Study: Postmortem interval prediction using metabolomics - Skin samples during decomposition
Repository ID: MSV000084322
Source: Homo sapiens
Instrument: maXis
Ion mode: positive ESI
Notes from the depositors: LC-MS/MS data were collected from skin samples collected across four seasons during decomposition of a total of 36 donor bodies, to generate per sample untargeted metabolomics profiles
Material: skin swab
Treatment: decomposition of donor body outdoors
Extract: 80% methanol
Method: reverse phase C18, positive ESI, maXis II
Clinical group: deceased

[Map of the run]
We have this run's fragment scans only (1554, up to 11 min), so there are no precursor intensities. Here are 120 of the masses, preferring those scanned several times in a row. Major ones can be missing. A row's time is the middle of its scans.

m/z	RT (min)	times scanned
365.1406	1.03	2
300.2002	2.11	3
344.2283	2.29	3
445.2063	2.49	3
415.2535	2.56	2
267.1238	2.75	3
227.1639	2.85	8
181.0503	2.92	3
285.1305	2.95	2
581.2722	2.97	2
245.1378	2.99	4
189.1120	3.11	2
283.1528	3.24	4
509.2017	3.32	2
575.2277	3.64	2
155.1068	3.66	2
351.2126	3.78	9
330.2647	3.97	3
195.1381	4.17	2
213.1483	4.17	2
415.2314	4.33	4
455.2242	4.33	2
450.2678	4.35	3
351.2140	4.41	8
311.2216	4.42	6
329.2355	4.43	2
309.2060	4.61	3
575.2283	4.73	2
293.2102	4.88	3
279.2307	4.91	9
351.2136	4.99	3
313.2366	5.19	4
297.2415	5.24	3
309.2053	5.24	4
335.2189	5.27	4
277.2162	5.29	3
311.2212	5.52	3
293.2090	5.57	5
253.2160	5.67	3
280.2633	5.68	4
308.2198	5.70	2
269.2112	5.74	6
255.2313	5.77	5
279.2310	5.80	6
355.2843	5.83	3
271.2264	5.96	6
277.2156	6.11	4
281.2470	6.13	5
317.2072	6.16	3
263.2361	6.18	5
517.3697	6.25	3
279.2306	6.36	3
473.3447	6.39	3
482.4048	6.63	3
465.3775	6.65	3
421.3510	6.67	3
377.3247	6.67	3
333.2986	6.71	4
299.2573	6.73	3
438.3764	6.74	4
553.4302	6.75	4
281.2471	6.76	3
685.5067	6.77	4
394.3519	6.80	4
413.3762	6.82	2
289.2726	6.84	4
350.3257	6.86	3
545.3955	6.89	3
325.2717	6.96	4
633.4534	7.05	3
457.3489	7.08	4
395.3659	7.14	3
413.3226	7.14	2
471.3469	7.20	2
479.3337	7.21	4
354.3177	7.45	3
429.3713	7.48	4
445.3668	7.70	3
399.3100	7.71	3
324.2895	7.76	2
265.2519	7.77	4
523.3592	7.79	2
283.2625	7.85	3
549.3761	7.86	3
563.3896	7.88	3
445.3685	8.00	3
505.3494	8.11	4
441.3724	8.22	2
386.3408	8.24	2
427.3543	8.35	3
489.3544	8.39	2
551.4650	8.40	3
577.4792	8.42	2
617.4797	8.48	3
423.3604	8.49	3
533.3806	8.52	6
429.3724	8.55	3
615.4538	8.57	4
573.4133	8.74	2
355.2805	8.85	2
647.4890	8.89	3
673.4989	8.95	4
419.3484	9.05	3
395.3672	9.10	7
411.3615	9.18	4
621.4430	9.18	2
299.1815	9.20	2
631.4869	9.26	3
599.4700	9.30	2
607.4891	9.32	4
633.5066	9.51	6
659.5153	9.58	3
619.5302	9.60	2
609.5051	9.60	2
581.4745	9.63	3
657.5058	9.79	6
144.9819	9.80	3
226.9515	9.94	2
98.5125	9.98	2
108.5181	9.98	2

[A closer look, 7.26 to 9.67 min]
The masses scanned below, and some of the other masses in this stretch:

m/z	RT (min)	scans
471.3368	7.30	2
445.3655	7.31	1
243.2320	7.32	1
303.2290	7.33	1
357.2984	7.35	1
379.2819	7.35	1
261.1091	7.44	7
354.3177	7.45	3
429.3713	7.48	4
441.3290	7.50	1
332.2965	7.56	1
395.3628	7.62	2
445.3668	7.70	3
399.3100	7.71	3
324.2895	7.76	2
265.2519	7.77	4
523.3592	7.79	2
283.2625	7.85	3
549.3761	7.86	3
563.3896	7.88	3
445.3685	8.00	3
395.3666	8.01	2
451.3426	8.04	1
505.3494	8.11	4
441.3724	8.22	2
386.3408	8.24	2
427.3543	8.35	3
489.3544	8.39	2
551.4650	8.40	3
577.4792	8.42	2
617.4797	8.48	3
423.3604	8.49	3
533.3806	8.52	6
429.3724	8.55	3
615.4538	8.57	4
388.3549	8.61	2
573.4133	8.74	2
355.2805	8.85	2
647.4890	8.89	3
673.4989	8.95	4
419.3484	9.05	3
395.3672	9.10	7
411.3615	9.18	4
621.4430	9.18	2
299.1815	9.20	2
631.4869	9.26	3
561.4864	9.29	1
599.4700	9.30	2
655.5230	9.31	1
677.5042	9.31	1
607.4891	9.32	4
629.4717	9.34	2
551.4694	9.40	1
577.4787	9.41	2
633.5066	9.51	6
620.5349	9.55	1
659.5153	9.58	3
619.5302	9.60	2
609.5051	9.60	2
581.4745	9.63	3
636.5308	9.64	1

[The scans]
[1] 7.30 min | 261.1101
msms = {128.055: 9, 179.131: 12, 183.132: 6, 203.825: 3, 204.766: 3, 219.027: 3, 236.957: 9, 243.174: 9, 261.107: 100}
Composition C13H18NaO4+; not identified further. Another ion of the same compound would help confirm this.

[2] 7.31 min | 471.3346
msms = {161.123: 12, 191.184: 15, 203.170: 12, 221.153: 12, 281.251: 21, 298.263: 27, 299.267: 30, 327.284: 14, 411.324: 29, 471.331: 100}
No confident formula. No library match.

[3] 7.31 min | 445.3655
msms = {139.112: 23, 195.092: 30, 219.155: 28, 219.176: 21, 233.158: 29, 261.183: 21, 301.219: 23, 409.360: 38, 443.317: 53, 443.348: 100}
Best ion formula, uncertain: C29H49O3+. Some main peaks are unassigned, so the spectrum may be mixed.

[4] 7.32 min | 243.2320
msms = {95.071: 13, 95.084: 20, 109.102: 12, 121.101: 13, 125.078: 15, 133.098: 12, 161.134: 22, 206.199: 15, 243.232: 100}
Best ion formula, uncertain: C15H31O2+. This scan alone may not settle the call.

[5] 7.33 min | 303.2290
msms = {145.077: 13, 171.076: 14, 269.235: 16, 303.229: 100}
Composition C18H32NaO2+; not identified further. Another ion of the same compound would help confirm this.

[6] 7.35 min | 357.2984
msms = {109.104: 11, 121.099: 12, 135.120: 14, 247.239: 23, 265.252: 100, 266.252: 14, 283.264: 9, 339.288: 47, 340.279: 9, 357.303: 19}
Likely formula C21H40O4 ([M+H]+, ion C21H41O4+). This scan alone may not settle the call.
Peak assignments:
- 357.303 C21H41O4+ (precursor)
- 339.288 C21H39O3+ loss of H2O
- 283.264 C18H35O2+ loss of C3H6O2
- 265.252 C18H33O+ loss of C3H8O3

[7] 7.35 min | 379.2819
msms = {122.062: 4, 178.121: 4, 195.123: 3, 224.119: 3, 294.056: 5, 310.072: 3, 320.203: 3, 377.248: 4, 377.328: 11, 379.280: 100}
Appears at about the same time as scan 6, and the two masses fit one molecule, C21H40O4, as [M+H]+ there and [M+Na]+ here. So this ion is probably C21H40NaO4+.

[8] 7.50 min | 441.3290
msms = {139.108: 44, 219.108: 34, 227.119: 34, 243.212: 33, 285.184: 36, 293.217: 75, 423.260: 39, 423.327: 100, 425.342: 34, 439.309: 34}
No confident formula. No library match.

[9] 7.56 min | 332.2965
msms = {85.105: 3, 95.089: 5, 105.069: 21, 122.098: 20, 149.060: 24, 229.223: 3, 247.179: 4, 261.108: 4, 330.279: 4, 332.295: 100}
Best ion formula, uncertain: C22H38NO+.

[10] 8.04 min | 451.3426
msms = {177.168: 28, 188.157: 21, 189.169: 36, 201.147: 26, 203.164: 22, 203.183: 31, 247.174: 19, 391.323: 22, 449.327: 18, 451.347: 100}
Precursor loses C2H4O2 to 391.323. No confident formula. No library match.

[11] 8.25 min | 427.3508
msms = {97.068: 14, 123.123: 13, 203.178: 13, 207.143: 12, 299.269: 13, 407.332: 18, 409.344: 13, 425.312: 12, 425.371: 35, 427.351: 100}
Precursor loses H2O to 409.344. No confident formula. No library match.

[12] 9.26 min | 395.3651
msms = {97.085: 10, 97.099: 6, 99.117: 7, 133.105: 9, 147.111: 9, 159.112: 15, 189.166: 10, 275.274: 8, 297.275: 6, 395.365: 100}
Best ion formula, uncertain: C29H47+. This scan alone may not settle the call.

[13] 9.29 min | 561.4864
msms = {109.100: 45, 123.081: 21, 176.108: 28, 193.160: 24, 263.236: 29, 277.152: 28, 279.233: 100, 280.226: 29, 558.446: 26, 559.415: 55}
Best ion formula, uncertain: C36H65O4+. Some main peaks are unassigned, so the spectrum may be mixed.

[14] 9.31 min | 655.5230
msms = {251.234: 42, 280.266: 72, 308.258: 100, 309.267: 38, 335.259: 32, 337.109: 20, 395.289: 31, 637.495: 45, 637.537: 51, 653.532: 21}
Likely formula C37H70N2O7 ([M+H]+, ion C37H71N2O7+).
Peak assignments:
- 395.289 C22H39N2O4+
- 335.259 C21H35O3+
- 308.258 C19H34NO2+
- 280.266 C18H34NO+
Chance of each structure for C37H70N2O7 [M+H]+:
- 44% CC(C)CCCCCCCCCCCC(=O)OC(CCCCCCCCCCCC(C)C)CC(=O)NCC(=O)NC(CO)C(=O)O
- 6% NAGlySer 15:0/17:0, CCCCCCCCCCCCCCC(=O)OC(CCCCCCCC)CCCCCCCC(=O)NCC(=O)NC(CO)C(=O)O
- 50% not listed

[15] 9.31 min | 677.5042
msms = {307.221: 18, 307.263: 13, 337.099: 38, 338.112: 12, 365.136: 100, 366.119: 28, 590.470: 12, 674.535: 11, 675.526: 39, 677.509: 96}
Comes out with scan 14, and together they fit one molecule, C37H70N2O7, as [M+H]+ there and [M+Na]+ here. So this ion is probably C37H70N2NaO7+.

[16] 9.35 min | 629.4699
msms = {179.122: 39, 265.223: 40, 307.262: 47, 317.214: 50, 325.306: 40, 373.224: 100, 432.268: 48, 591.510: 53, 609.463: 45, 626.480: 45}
Best ion formula, uncertain: C37H66NaO6+. Another ion of the same compound would help confirm this.

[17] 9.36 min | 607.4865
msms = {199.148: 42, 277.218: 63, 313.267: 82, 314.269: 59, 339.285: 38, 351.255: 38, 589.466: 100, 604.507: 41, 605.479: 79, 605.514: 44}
Best ion formula, uncertain: C37H67O6+. This scan alone may not settle the call. Some main peaks are unassigned, so the spectrum may be mixed.

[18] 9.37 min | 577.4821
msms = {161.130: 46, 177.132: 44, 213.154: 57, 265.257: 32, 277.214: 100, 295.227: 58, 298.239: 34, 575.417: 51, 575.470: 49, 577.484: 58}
Best ion formula, uncertain: C36H65O5+. This scan alone may not settle the call. Some main peaks are unassigned, so the spectrum may be mixed.

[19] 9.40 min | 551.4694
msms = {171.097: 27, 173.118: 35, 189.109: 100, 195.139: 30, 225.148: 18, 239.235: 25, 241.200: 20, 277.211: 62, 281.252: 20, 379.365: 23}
Best ion formula, uncertain: C34H63O5+. This scan alone may not settle the call. Some main peaks are unassigned, so the spectrum may be mixed.

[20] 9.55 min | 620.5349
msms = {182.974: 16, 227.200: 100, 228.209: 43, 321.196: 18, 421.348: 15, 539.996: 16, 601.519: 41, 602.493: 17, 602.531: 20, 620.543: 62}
Best ion formula, uncertain: C39H71O5+. What was isolated is the M+1 isotope of that ion.

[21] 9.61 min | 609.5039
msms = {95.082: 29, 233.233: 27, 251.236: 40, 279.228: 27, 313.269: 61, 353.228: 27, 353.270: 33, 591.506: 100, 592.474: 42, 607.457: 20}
Best ion formula, uncertain: C37H69O6+. This scan alone may not settle the call. Some main peaks are unassigned, so the spectrum may be mixed.

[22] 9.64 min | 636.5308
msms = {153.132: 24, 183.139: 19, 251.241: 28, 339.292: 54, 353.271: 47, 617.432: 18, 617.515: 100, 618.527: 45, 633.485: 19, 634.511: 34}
Best ion formula, uncertain: C39H71O6+. What was isolated is the M+1 isotope of that ion.

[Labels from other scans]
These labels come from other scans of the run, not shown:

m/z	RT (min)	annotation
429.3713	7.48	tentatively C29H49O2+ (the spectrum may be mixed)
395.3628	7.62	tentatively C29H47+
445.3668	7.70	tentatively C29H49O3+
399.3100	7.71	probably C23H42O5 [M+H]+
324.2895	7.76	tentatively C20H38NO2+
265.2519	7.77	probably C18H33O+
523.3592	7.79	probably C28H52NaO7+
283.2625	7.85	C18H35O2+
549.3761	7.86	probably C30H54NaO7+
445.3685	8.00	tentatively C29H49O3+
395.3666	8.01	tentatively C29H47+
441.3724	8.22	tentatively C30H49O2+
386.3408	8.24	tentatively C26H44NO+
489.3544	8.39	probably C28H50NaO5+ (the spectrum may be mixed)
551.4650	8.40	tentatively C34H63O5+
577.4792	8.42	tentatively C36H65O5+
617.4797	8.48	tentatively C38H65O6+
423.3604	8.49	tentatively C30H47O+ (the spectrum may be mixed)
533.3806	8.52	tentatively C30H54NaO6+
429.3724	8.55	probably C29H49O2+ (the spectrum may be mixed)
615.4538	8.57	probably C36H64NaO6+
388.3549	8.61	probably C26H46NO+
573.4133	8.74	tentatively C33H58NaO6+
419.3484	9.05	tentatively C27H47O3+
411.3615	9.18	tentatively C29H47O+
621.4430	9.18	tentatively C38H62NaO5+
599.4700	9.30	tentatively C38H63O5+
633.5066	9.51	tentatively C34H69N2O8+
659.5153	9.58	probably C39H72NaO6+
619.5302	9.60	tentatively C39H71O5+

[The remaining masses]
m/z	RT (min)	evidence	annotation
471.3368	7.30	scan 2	unlabelled
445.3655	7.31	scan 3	tentatively C29H49O3+ (the spectrum may be mixed)
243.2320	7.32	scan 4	tentatively C15H31O2+
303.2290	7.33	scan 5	probably C18H32NaO2+
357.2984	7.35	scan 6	probably C21H40O4 [M+H]+
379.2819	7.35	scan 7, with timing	probably [M+Na]+ of the molecule that gives 357.2984 (C21H40O4)
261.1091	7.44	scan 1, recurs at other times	probably C13H18NaO4+ (perhaps background, or a peak's tail)
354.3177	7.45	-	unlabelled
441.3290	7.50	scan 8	unlabelled
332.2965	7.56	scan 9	tentatively C22H38NO+
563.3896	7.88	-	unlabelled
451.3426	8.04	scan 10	unlabelled
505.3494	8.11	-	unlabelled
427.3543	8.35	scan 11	unlabelled
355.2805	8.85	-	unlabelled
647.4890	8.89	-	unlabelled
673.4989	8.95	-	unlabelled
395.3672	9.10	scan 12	tentatively C29H47+
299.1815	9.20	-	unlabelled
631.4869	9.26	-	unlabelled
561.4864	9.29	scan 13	tentatively C36H65O4+ (the spectrum may be mixed)
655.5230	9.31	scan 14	probably C37H70N2O7 [M+H]+
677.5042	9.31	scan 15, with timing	probably [M+Na]+ of the molecule that gives 655.5230 (C37H70N2O7)
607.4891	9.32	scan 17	tentatively C37H67O6+ (the spectrum may be mixed)
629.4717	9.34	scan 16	tentatively C37H66NaO6+
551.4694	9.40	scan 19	tentatively C34H63O5+ (the spectrum may be mixed)
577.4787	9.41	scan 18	tentatively C36H65O5+ (the spectrum may be mixed)
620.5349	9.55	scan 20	perhaps an isotope peak of C39H71O5+
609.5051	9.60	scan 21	tentatively C37H69O6+ (the spectrum may be mixed)
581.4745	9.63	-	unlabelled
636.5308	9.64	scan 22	perhaps an isotope peak of C39H71O6+

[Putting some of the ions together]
- At 7.35 min, 2 masses probably come from one molecule, C21H40O4: 357.2984 [M+H]+ and 379.2819 [M+Na]+.
- At 9.31 min, 2 masses probably come from one molecule, C37H70N2O7: 655.5230 [M+H]+ and 677.5042 [M+Na]+.